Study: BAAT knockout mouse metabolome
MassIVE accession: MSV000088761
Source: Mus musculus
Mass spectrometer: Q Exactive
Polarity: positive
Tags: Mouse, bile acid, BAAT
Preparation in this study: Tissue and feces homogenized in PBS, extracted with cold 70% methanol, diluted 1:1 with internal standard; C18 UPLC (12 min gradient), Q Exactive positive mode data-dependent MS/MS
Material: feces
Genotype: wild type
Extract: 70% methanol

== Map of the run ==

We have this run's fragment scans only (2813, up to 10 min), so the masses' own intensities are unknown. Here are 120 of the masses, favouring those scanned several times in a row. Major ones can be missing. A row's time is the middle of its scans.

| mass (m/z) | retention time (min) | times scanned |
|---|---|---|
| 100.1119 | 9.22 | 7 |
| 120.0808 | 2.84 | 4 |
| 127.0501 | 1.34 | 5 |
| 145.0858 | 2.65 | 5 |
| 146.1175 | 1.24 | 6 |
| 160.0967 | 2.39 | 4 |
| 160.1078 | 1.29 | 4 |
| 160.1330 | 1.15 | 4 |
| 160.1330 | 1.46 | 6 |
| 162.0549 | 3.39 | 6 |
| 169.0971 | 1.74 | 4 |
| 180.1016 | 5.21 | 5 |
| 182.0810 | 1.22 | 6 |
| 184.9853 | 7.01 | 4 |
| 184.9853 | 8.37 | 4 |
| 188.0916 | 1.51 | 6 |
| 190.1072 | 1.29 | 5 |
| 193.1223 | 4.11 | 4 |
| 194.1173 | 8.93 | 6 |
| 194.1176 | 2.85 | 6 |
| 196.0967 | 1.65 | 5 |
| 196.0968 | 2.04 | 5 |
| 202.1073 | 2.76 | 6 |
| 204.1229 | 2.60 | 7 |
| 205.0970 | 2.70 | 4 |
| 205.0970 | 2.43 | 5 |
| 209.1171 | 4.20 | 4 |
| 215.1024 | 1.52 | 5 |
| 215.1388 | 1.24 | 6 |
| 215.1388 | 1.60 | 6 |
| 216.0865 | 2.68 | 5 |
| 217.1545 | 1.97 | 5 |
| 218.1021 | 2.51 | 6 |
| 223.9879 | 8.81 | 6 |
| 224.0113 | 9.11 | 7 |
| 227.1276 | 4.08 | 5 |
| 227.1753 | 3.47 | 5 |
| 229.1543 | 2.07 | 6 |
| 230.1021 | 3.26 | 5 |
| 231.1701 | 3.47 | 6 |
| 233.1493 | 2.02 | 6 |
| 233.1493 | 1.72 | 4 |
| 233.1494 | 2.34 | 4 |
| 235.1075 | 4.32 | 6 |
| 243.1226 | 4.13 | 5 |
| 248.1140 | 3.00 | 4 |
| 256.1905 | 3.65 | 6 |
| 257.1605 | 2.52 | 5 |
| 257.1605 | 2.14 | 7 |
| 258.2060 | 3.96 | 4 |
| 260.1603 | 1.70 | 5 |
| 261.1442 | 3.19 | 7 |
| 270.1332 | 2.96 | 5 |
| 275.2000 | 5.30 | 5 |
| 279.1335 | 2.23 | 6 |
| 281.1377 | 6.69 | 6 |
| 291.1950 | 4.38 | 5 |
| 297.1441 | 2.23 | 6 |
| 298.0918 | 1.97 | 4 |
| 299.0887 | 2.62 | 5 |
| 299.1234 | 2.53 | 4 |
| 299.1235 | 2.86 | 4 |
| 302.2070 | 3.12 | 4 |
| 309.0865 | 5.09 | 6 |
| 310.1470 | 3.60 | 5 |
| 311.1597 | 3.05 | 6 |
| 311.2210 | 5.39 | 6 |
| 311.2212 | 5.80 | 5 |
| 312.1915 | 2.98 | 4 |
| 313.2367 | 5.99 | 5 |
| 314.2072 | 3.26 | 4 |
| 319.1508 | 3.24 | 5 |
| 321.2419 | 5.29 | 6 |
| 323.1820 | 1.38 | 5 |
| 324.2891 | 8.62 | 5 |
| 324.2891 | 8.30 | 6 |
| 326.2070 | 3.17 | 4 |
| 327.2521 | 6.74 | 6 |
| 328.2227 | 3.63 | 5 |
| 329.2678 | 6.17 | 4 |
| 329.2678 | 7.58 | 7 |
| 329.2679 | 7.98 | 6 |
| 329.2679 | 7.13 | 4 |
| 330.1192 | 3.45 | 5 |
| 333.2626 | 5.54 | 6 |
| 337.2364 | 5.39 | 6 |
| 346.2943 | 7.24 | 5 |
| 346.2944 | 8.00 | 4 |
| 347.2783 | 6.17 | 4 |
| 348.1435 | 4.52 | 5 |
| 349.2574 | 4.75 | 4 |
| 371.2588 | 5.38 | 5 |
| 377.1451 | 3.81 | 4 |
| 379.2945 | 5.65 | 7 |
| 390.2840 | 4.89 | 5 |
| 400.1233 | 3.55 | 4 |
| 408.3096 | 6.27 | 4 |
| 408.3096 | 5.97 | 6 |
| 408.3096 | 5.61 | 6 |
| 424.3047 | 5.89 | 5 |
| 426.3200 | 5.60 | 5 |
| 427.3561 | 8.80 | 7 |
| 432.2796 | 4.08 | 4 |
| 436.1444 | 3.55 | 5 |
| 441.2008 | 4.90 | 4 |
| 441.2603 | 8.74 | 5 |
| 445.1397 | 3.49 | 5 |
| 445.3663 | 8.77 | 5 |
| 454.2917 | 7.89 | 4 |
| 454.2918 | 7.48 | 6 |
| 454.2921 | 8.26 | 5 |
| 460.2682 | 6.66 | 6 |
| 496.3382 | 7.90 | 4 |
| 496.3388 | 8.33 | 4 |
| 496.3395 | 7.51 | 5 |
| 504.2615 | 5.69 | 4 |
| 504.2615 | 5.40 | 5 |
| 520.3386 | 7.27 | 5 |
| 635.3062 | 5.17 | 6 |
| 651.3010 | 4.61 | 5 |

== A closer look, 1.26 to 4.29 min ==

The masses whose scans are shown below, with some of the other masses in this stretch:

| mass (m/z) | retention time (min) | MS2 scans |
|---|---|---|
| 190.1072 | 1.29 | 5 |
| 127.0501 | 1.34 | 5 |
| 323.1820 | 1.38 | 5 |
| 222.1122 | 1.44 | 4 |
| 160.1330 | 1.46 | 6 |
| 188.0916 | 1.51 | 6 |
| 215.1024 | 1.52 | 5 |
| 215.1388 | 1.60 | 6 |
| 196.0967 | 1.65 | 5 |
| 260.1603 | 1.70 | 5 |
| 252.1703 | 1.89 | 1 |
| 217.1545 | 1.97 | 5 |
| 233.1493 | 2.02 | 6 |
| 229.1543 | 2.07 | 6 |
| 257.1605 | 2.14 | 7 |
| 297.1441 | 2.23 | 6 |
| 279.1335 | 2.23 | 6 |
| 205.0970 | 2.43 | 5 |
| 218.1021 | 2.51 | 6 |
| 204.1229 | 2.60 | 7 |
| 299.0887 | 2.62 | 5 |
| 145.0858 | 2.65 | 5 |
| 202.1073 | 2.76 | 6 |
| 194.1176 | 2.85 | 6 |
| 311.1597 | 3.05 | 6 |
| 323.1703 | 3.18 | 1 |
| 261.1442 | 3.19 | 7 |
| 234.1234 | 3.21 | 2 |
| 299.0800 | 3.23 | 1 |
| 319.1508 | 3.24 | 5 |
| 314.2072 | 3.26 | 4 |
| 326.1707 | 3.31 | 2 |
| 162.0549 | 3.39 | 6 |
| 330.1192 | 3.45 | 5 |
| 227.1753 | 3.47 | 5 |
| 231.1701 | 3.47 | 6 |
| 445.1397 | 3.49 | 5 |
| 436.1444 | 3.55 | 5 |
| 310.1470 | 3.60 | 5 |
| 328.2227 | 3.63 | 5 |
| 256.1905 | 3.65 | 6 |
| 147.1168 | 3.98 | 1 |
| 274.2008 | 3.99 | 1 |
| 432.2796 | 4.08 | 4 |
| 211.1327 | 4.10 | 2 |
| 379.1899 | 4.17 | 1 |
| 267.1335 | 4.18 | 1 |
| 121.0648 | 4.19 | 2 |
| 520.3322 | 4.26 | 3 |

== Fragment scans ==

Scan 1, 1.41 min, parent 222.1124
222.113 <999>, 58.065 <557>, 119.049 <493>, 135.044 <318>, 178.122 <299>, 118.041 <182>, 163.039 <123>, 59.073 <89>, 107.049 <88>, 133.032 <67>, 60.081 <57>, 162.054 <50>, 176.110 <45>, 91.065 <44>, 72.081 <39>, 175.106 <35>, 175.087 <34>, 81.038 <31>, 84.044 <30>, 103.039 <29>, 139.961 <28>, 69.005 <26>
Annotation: Composition C12H16NO3+; not identified further.
Peak formulas, by exact mass: 222.113: precursor; 178.122: C11H16NO+ (loss of CO2); 163.039: C9H7O3+ (loss of C3H9N); 162.054: C9H8NO2+ (loss of C3H8O); 135.044: C8H7O2+ (loss of C4H9NO); 119.049: C8H7O+ (loss of C4H9NO2); 118.041: C8H6O+•; 107.049: C7H7O+ (loss of C5H9NO2); 103.039: C4H7O3+ (loss of C8H9N); 84.044: C4H6NO+ (loss of C8H10O2); 72.081: C4H10N+ (loss of C8H6O3); 60.081: C3H10N+ (loss of C9H6O3); 58.065: C3H8N+ (loss of C9H8O3)

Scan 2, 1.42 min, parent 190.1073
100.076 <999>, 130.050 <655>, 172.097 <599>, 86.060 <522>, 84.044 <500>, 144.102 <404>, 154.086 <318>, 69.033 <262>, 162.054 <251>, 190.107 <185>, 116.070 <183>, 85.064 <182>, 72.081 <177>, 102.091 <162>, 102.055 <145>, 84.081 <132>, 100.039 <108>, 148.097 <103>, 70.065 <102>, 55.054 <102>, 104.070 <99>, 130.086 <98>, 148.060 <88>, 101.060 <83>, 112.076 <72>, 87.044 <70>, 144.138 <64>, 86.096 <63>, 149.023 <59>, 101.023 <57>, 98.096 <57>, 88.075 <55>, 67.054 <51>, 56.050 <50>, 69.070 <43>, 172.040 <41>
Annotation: Composition C8H16NO4+; not identified further.
Peak formulas, by exact mass: 190.107: precursor; 172.097: C8H14NO3+ (loss of H2O); 154.086: C8H12NO2+ (loss of 2 H2O); 148.097: C6H14NO3+ (loss of C2H2O); 148.060: C5H10NO4+ (loss of C3H6); 144.102: C7H14NO2+ (loss of CH2O2); 130.086: C6H12NO2+ (loss of C2H4O2); 130.050: C5H8NO3+ (loss of C3H8O); 116.070: C5H10NO2+ (loss of C3H6O2); 112.076: C6H10NO+ (loss of C2H6O3); 104.070: C4H10NO2+ (loss of C4H6O2); 102.091: C5H12NO+ (loss of C3H4O3); 102.055: C4H8NO2+ (loss of C4H8O2); 101.060: C5H9O2+ (loss of C3H7NO2); 101.023: C4H5O3+ (loss of C4H11NO); 100.076: C5H10NO+ (loss of C3H6O3); 100.039: C4H6NO2+ (loss of C4H10O2); 98.096: C6H12N+ (loss of C2H4O4); 88.075: C4H10NO+ (loss of C4H6O3); 87.044: C4H7O2+ (loss of C4H9NO2); 86.096: C5H12N+ (loss of C3H4O4); 86.060: C4H8NO+ (loss of C4H8O3); 85.064: C5H9O+ (loss of C3H7NO3); 84.081: C5H10N+ (loss of C3H6O4); 84.044: C4H6NO+ (loss of C4H10O3); 72.081: C4H10N+ (loss of C4H6O4); 70.065: C4H8N+ (loss of C4H8O4); 69.070: C5H9+ (loss of C3H7NO4); 69.033: C4H5O+ (loss of C4H11NO3); 67.054: C5H7+ (loss of C3H9NO4); 56.050: C3H6N+ (loss of C5H10O4); 55.054: C4H7+ (loss of C4H9NO4)

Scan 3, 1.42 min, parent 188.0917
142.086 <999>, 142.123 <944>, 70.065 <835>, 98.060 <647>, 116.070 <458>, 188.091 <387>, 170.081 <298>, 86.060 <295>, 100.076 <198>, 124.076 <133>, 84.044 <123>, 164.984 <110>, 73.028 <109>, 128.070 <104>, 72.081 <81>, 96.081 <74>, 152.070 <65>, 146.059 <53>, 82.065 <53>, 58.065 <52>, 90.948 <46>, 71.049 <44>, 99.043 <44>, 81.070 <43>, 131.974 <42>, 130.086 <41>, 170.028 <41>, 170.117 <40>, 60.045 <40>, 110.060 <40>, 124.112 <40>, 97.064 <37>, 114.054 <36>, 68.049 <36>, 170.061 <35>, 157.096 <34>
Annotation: Composition C8H14NO4+; not identified further. Class: Carboxylic acids and derivatives.
Peak formulas, by exact mass: 188.091: precursor; 170.081: C8H12NO3+ (loss of H2O); 152.070: C8H10NO2+ (loss of 2 H2O); 142.086: C7H12NO2+ (loss of CH2O2); 130.086: C6H12NO2+ (loss of C2H2O2); 128.070: C6H10NO2+ (loss of C2H4O2); 124.076: C7H10NO+ (loss of CH2O2 + H2O); 116.070: C5H10NO2+ (loss of C3H4O2); 110.060: C6H8NO+ (loss of C2H6O3); 100.076: C5H10NO+ (loss of C3H4O3); 99.043: C5H7O2+ (loss of C3H7NO2); 98.060: C5H8NO+ (loss of C3H6O3); 96.081: C6H10N+ (loss of C2H4O4); 86.060: C4H8NO+ (loss of C4H6O3); 84.044: C4H6NO+ (loss of C4H8O3); 82.065: C5H8N+ (loss of C3H6O4); 81.070: C6H9+ (loss of C2H5NO4); 73.028: C3H5O2+ (loss of C5H9NO2); 72.081: C4H10N+ (loss of C4H4O4); 71.049: C4H7O+ (loss of C4H7NO3); 70.065: C4H8N+ (loss of C4H6O4); 60.045: C2H6NO+ (loss of C6H8O3); 58.065: C3H8N+ (loss of C5H6O4)

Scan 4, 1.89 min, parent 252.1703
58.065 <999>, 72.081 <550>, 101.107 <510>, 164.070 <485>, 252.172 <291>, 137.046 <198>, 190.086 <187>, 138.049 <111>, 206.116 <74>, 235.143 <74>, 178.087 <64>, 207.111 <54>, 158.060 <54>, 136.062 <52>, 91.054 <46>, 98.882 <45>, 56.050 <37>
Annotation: Ion C13H22N3O2+, likely [M+H]+ of C13H21N3O2; structure open.
Peak formulas, by exact mass: 252.172: precursor; 235.143: C13H19N2O2+ (loss of NH3); 178.087: C10H12NO2+ (loss of C3H10N2); 164.070: C9H10NO2+ (loss of C4H12N2); 101.107: C5H13N2+ (loss of C8H9NO2); 91.054: C7H7+ (loss of C6H15N3O2); 72.081: C4H10N+ (loss of C9H12N2O2); 58.065: C3H8N+ (loss of C10H14N2O2)

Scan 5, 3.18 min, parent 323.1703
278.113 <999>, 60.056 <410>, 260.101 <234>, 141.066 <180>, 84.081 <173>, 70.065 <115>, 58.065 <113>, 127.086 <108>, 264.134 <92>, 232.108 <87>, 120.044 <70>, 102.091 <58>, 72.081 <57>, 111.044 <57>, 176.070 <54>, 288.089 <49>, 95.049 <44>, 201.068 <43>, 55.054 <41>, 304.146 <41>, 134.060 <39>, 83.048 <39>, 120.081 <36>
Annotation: Composition C15H23N4O4+; not identified further.
Peak formulas, by exact mass: 278.113: C13H16N3O4+ (loss of C2H7N); 264.134: C13H18N3O3+ (loss of C2H5NO); 232.108: C12H14N3O2+ (loss of C3H9NO2); 176.070: C10H10NO2+ (loss of C5H13N3O2); 141.066: C6H9N2O2+ (loss of C9H14N2O2); 127.086: C6H11N2O+ (loss of C9H12N2O3); 120.044: C7H6NO+; 111.044: C6H7O2+; 102.091: C5H12NO+; 95.049: C6H7O+; 84.081: C5H10N+; 72.081: C4H10N+; 70.065: C4H8N+; 58.065: C3H8N+; 55.054: C4H7+

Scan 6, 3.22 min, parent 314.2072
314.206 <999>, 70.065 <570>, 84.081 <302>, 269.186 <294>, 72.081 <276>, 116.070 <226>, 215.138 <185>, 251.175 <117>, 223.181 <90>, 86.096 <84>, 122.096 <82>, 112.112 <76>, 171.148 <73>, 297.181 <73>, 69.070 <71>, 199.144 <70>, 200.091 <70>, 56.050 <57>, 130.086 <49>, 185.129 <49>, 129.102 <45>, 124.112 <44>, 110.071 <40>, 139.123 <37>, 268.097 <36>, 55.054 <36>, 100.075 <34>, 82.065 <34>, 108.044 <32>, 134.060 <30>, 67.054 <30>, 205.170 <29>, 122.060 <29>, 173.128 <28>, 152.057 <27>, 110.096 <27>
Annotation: Ion C15H28N3O4+, likely [M+H]+ of C15H27N3O4; structure open.
Possible structures for C15H27N3O4 [M+H]+ (probability): Val-Val-Pro, CC(C)C(N)C(=O)NC(C(=O)N1CCCC1C(=O)O)C(C)C, p=0.27; something else, p=0.73
Peak formulas, by exact mass: 314.206: precursor; 297.181: C15H25N2O4+ (loss of NH3); 269.186: C14H25N2O3+ (loss of CH3NO); 251.175: C14H23N2O2+ (loss of CH5NO2); 223.181: C13H23N2O+ (loss of C2H5NO3); 215.138: C10H19N2O3+ (loss of C5H9NO); 205.170: C13H21N2+ (loss of C2H7NO4); 200.091: C9H14NO4+ (loss of C6H14N2); 199.144: C10H19N2O2+ (loss of C5H9NO2); 185.129: C9H17N2O2+ (loss of C6H11NO2); 173.128: C8H17N2O2+ (loss of C7H11NO2); 171.148: C9H19N2O+ (loss of C6H9NO3); 139.123: C8H15N2+ (loss of C7H13NO4); 134.060: C8H8NO+; 130.086: C6H12NO2+ (loss of C9H16N2O2); 129.102: C6H13N2O+ (loss of C9H15NO3); 124.112: C8H14N+ (loss of C7H14N2O4); 122.096: C8H12N+ (loss of C7H16N2O4); 122.060: C7H8NO+ (loss of C8H20N2O3); 116.070: C5H10NO2+ (loss of C10H18N2O2); 112.112: C7H14N+; 110.096: C7H12N+; 110.071: C5H8N3+; 108.044: C6H6NO+; 100.075: C5H10NO+; 86.096: C5H12N+; 84.081: C5H10N+; 82.065: C5H8N+; 72.081: C4H10N+; 70.065: C4H8N+; 69.070: C5H9+; 67.054: C5H7+; 56.050: C3H6N+; 55.054: C4H7+

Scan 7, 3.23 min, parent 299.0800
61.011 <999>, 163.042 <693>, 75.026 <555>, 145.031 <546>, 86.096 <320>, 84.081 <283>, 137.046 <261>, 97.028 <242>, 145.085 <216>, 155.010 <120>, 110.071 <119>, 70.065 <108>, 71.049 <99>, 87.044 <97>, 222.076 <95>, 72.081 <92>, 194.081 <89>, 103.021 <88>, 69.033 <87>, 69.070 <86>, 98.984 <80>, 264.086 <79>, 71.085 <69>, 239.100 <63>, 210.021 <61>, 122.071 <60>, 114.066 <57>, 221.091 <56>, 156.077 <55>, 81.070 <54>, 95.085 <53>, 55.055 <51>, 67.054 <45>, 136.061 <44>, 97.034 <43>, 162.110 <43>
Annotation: [M+H]+ of C11H14N4O4S. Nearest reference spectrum 5'-Methylthioinosine, CSCC1OC(n2cnc3c(=O)nc[nH]c32)C(O)C1O; the fit is partial, so an isomer is as likely.
Peak formulas, by exact mass: 163.042: C6H11O3S+ (loss of C5H4N4O); 145.031: C6H9O2S+ (loss of C5H6N4O2); 137.046: C5H5N4O+ (loss of C6H10O3S); 103.021: C4H7OS+ (loss of C7H8N4O3); 97.028: C5H5O2+; 75.026: C3H7S+; 69.033: C4H5O+; 61.011: C2H5S+

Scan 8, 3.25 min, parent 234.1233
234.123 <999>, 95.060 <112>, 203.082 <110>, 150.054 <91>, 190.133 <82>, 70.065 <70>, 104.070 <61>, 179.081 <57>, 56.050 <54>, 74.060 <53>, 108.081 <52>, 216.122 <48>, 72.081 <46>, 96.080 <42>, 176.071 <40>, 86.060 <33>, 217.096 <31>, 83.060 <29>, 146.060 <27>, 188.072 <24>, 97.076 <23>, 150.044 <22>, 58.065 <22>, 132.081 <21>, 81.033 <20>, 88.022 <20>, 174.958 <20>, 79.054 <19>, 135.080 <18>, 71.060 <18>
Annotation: Best ion formula, uncertain: C12H16N3O2+.
Peak formulas, by exact mass: 234.123: precursor; 217.096: C12H13N2O2+ (loss of NH3); 203.082: C11H11N2O2+ (loss of CH5N); 190.133: C11H16N3+ (loss of CO2); 179.081: C9H11N2O2+ (loss of C3H5N); 176.071: C10H10NO2+ (loss of C2H6N2); 150.054: C8H8NO2+ (loss of C4H8N2); 146.060: C9H8NO+ (loss of C3H8N2O); 135.080: C9H11O+ (loss of C3H5N3O); 132.081: C9H10N+ (loss of C3H6N2O2); 108.081: C7H10N+ (loss of C5H6N2O2); 104.070: C4H10NO2+ (loss of C8H6N2); 97.076: C5H9N2+ (loss of C7H7NO2); 96.080: C6H10N+ (loss of C6H6N2O2); 95.060: C5H7N2+ (loss of C7H9NO2); 86.060: C4H8NO+ (loss of C8H8N2O); 83.060: C4H7N2+ (loss of C8H9NO2); 81.033: C5H5O+ (loss of C7H11N3O); 79.054: C6H7+ (loss of C6H9N3O2); 74.060: C3H8NO+ (loss of C9H8N2O); 72.081: C4H10N+ (loss of C8H6N2O2); 71.060: C3H7N2+ (loss of C9H9NO2); 70.065: C4H8N+ (loss of C8H8N2O2); 58.065: C3H8N+ (loss of C9H8N2O2); 56.050: C3H6N+ (loss of C9H10N2O2)

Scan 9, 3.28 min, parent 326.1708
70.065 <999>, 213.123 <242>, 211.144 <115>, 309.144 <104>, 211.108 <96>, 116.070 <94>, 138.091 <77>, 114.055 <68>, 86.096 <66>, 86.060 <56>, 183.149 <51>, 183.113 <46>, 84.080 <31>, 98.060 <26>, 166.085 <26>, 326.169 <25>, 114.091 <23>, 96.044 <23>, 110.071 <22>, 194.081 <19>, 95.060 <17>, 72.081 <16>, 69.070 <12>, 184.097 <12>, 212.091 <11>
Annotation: Ion C15H24N3O5+, likely [M+H]+ of C15H23N3O5; structure open.
Peak formulas, by exact mass: 326.169: precursor; 309.144: C15H21N2O5+ (loss of NH3); 213.123: C10H17N2O3+ (loss of C5H7NO2); 211.144: C11H19N2O2+ (loss of C4H5NO3); 211.108: C10H15N2O3+ (loss of C5H9NO2); 183.149: C10H19N2O+ (loss of C5H5NO4); 183.113: C9H15N2O2+ (loss of C6H9NO3); 138.091: C8H12NO+ (loss of C7H12N2O4); 116.070: C5H10NO2+; 114.055: C5H8NO2+; 86.096: C5H12N+; 86.060: C4H8NO+; 70.065: C4H8N+

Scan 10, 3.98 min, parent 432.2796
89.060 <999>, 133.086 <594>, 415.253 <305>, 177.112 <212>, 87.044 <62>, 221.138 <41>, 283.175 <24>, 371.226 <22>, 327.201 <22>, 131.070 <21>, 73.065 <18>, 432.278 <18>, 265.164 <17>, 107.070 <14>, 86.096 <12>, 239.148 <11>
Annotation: Likely Nonaethylene glycol, OCCOCCOCCOCCOCCOCCOCCOCCOCCO (C18H38O10, [M+NH4]+). Class: Organooxygen compounds.
Possible structures for C18H38O10 [M+NH4]+ (probability): Nonaethylene glycol, OCCOCCOCCOCCOCCOCCOCCOCCOCCO, p=0.88; something else, p=0.12
Peak formulas, by exact mass: 432.278: precursor; 415.253: C18H39O10+ (loss of NH3); 221.138: C10H21O5+ (*CCOCCOCCOCCOCCO); 177.112: C8H17O4+ (*CCOCCOCCOCCO); 133.086: C6H13O3+ (*CCOCCOCCO); 89.060: C4H9O2+ (*CCOCCO); 87.044: C4H7O2+

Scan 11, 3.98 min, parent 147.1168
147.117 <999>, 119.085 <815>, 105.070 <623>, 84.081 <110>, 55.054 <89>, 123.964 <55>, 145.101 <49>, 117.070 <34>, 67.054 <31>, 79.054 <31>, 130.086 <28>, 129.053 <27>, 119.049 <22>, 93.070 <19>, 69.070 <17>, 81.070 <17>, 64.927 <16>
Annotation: Precursor loses C2H4 to 119.085, C3H6 to 105.070. Small ions: 145.101 C11H13+, 119.085 C9H11+, 105.070 C8H9+, 55.054 C4H7+.

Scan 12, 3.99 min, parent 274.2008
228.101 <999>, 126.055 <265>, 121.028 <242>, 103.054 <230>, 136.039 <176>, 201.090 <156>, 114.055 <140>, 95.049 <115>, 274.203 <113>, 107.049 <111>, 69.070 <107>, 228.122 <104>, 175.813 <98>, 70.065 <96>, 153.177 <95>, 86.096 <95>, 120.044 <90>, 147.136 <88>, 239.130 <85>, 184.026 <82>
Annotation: Small ions: 114.055 C5H8NO2+, 86.096 C5H12N+, 70.065 C4H8N+, 69.070 C5H9+.

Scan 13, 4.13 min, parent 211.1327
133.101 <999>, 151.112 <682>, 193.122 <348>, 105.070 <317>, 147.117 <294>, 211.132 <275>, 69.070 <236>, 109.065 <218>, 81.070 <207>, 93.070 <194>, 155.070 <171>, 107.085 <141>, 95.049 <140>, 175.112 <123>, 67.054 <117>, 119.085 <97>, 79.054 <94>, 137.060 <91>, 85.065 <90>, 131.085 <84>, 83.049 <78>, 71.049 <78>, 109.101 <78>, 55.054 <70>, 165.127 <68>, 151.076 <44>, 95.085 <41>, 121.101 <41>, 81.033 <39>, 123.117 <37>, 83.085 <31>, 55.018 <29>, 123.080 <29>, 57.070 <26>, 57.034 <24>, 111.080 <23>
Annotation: C12H18O3, seen as [M+H]+. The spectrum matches Jasmonic acid, CCC=CCC1C(=O)CCC1CC(=O)O (MSI level 2). Regioisomers cannot be ruled out by MS2.
Peak formulas, by exact mass: 211.132: precursor; 193.122: C12H17O2+ (loss of H2O); 175.112: C12H15O+ (loss of 2 H2O); 165.127: C11H17O+ (loss of CH2O2); 155.070: C8H11O3+ (*CC1C(=O)CCC1CC(=O)O); 151.112: C10H15O+ (*C1CCC(=O)C1CC=CCC); 151.076: C9H11O2+ (loss of C3H8O); 147.117: C11H15+ (loss of CH2O2 + H2O); 137.060: C8H9O2+ (loss of C4H10O); 133.101: C10H13+ (loss of C2H6O3); 131.085: C10H11+; 123.117: C9H15+ (loss of C3H4O3); 123.080: C8H11O+ (loss of C4H8O2); 121.101: C9H13+ (loss of C3H6O3); 119.085: C9H11+ (loss of C3H8O3); 109.101: C8H13+ (loss of C4H6O3); 109.065: C7H9O+ (loss of C5H10O2); 107.085: C8H11+ (loss of C4H8O3); 105.070: C8H9+ (loss of C4H10O3); 95.085: C7H11+ (loss of C5H8O3); 95.049: C6H7O+ (loss of C6H12O2); 93.070: C7H9+ (loss of C5H10O3); 85.065: C5H9O+ (loss of C7H10O2); 83.085: C6H11+ (loss of C6H8O3); 83.049: C5H7O+ (loss of C7H12O2); 81.070: C6H9+ (loss of C6H10O3); 79.054: C6H7+ (loss of C6H12O3); 71.049: C4H7O+ (loss of C8H12O2); 69.070: C5H9+ (*CC=CCC); 67.054: C5H7+ (loss of C7H12O3); 57.070: C4H9+ (*C=CCC); 55.054: C4H7+ (*C=CCC)

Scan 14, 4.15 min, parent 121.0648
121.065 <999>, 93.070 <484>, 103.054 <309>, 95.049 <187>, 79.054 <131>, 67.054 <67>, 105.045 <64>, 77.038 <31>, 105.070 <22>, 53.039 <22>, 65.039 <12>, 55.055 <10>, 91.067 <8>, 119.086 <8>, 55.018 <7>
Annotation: Composition C8H9O+; not identified further.
Peak formulas, by exact mass: 121.065: precursor; 103.054: C8H7+ (loss of H2O); 95.049: C6H7O+ (loss of C2H2); 93.070: C7H9+ (loss of CO); 79.054: C6H7+ (loss of C2H2O); 77.038: C6H5+ (loss of C2H4O); 67.054: C5H7+ (loss of C3H2O); 53.039: C4H5+ (loss of C4H4O)

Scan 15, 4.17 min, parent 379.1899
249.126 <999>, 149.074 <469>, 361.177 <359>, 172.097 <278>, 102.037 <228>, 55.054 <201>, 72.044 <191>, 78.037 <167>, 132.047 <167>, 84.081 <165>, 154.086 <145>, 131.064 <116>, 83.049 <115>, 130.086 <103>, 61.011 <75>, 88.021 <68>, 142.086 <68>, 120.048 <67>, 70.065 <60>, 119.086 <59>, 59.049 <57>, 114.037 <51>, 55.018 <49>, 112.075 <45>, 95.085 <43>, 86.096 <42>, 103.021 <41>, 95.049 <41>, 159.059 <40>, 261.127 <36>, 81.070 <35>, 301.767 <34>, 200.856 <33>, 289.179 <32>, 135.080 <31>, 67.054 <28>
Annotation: Ion C16H31N2O6S+, likely [M+H]+ of C16H30N2O6S; structure open.
Possible structures for C16H30N2O6S [M+H]+ (probability): CCC(O)CC(=O)SCCNC(=O)CCNC(=O)C(O)C(C)(C)CO (in silico), p=0.17; something else, p=0.83
Peak formulas, by exact mass: 249.126: C10H21N2O3S+ (loss of C6H10O3); 172.097: C8H14NO3+; 154.086: C8H12NO2+; 149.074: C5H13N2OS+; 142.086: C7H12NO2+; 132.047: C5H10NOS+; 131.064: C5H11N2S+; 130.086: C6H12NO2+; 120.048: C4H10NOS+; 119.086: C9H11+; 114.037: C5H8NS+; 112.075: C6H10NO+; 103.021: C4H7OS+; 102.037: C4H8NS+; 95.085: C7H11+; 95.049: C6H7O+; 88.021: C3H6NS+; 86.096: C5H12N+; 84.081: C5H10N+; 83.049: C5H7O+; 78.037: C2H8NS+; 72.044: C3H6NO+; 70.065: C4H8N+; 61.011: C2H5S+; 59.049: C3H7O+; 55.054: C4H7+; 55.018: C3H3O+

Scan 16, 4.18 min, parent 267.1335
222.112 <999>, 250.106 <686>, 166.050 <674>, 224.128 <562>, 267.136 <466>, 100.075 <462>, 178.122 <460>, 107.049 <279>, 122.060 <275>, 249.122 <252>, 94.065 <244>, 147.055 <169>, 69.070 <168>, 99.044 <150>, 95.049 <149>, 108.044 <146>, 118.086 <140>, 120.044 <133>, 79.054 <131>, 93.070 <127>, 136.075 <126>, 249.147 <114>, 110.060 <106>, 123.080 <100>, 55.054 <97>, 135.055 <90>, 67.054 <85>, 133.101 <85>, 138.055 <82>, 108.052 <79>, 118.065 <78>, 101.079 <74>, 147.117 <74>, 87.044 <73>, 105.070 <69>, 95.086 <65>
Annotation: Best ion formula, uncertain: C13H19N2O4+.
Peak formulas, by exact mass: 267.136: precursor; 250.106: C13H16NO4+ (loss of NH3); 249.122: C13H17N2O3+ (loss of H2O); 224.128: C12H18NO3+ (loss of HNCO); 222.112: C12H16NO3+ (loss of CH3NO); 178.122: C11H16NO+ (loss of C2H3NO3); 166.050: C8H8NO3+ (loss of C5H11NO); 147.117: C11H15+ (loss of C2H4N2O4); 147.055: C8H7N2O+ (loss of C5H12O3); 138.055: C7H8NO2+ (loss of C6H11NO2); 136.075: C8H10NO+ (loss of C5H9NO3); 135.055: C7H7N2O+ (loss of C6H12O3); 133.101: C10H13+ (loss of C3H6N2O4); 123.080: C8H11O+ (loss of C5H8N2O3); 122.060: C7H8NO+ (loss of C6H11NO3); 120.044: C7H6NO+ (loss of C6H13NO3); 118.086: C5H12NO2+ (loss of C8H7NO2); 118.065: C8H8N+ (loss of C5H11NO4); 110.060: C6H8NO+ (loss of C7H11NO3); 108.044: C6H6NO+ (loss of C7H13NO3); 107.049: C7H7O+ (loss of C6H12N2O3); 105.070: C8H9+ (loss of C5H10N2O4); 100.075: C5H10NO+ (loss of C8H9NO3); 99.044: C5H7O2+ (loss of C8H12N2O2); 95.086: C7H11+ (loss of C6H8N2O4); 95.049: C6H7O+ (loss of C7H12N2O3); 94.065: C6H8N+ (loss of C7H11NO4); 93.070: C7H9+ (loss of C6H10N2O4); 87.044: C4H7O2+ (loss of C9H12N2O2); 79.054: C6H7+ (loss of C7H12N2O4); 69.070: C5H9+ (loss of C8H10N2O4); 67.054: C5H7+; 55.054: C4H7+

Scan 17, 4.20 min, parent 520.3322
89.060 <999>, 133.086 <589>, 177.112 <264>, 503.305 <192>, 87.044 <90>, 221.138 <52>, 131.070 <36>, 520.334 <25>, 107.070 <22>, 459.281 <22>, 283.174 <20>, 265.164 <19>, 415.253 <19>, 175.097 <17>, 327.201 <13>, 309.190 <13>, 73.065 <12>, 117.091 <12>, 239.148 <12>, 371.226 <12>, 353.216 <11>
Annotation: Level 2: undecaethylene glycol | C22H46O12 | [M+NH4]+ | OCCOCCOCCOCCOCCOCCOCCOCCOCCOCCOCCO.
Peak formulas, by exact mass: 520.334: precursor; 503.305: C22H47O12+ (loss of NH3); 221.138: C10H21O5+ (*CCOCCOCCOCCOCCO); 177.112: C8H17O4+ (*CCOCCOCCOCCO); 175.097: C8H15O4+; 133.086: C6H13O3+ (*CCOCCOCCO); 131.070: C6H11O3+; 89.060: C4H9O2+ (*CCOCCO); 87.044: C4H7O2+; 73.065: C4H9O+

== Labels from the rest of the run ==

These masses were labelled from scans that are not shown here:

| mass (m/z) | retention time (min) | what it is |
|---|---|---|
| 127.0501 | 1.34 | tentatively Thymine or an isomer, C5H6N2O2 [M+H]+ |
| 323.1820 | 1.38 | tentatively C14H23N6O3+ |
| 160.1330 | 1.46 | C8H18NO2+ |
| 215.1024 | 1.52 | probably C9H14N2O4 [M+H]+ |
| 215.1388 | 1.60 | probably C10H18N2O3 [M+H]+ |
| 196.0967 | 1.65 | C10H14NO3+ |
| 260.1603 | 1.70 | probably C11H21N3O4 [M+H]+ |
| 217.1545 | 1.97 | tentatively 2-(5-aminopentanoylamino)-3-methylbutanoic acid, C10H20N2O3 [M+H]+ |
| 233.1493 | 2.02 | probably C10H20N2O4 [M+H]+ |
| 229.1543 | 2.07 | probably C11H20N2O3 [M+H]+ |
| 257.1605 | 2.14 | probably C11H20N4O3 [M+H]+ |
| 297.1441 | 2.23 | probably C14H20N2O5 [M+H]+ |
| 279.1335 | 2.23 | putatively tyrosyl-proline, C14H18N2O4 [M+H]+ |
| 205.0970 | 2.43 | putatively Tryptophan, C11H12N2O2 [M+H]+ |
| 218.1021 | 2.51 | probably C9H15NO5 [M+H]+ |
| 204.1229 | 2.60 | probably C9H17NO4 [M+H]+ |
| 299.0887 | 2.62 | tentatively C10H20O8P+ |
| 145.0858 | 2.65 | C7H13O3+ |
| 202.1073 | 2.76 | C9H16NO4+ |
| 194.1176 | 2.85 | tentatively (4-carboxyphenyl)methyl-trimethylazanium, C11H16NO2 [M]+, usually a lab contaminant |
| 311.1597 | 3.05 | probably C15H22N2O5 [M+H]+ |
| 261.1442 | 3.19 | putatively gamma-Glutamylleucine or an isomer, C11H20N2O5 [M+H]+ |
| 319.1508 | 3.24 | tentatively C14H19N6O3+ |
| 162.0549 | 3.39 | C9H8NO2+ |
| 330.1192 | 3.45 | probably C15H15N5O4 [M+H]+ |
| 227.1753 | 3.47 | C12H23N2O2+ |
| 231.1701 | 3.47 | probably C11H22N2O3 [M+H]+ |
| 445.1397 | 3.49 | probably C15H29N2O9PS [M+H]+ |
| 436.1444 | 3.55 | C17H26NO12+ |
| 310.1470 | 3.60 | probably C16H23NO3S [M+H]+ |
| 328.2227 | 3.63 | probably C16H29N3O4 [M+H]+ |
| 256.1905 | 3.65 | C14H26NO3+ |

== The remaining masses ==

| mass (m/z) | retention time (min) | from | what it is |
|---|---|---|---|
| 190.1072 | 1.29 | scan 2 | C8H16NO4+ |
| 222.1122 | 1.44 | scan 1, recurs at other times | C12H16NO3+ (perhaps background, or a peak's tail) |
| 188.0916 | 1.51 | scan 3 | C8H14NO4+ |
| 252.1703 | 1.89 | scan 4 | probably C13H21N3O2 [M+H]+ |
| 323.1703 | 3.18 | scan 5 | C15H23N4O4+ |
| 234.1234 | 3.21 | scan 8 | tentatively C12H16N3O2+ |
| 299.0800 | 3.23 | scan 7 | tentatively 5'-Methylthioinosine or an isomer, C11H14N4O4S [M+H]+ |
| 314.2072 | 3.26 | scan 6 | probably C15H27N3O4 [M+H]+ |
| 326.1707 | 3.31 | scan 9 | probably C15H23N3O5 [M+H]+ |
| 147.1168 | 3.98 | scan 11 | unassigned |
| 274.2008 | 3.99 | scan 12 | unassigned |
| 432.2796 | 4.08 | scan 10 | likely Nonaethylene glycol, C18H38O10 [M+NH4]+, usually a lab contaminant |
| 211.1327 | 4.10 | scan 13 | putatively Jasmonic acid, C12H18O3 [M+H]+ |
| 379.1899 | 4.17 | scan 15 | probably C16H30N2O6S [M+H]+ |
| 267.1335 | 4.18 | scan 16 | tentatively C13H19N2O4+ |
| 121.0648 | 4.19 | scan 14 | C8H9O+ |
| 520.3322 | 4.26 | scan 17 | putatively undecaethylene glycol, C22H46O12 [M+NH4]+, usually a lab contaminant |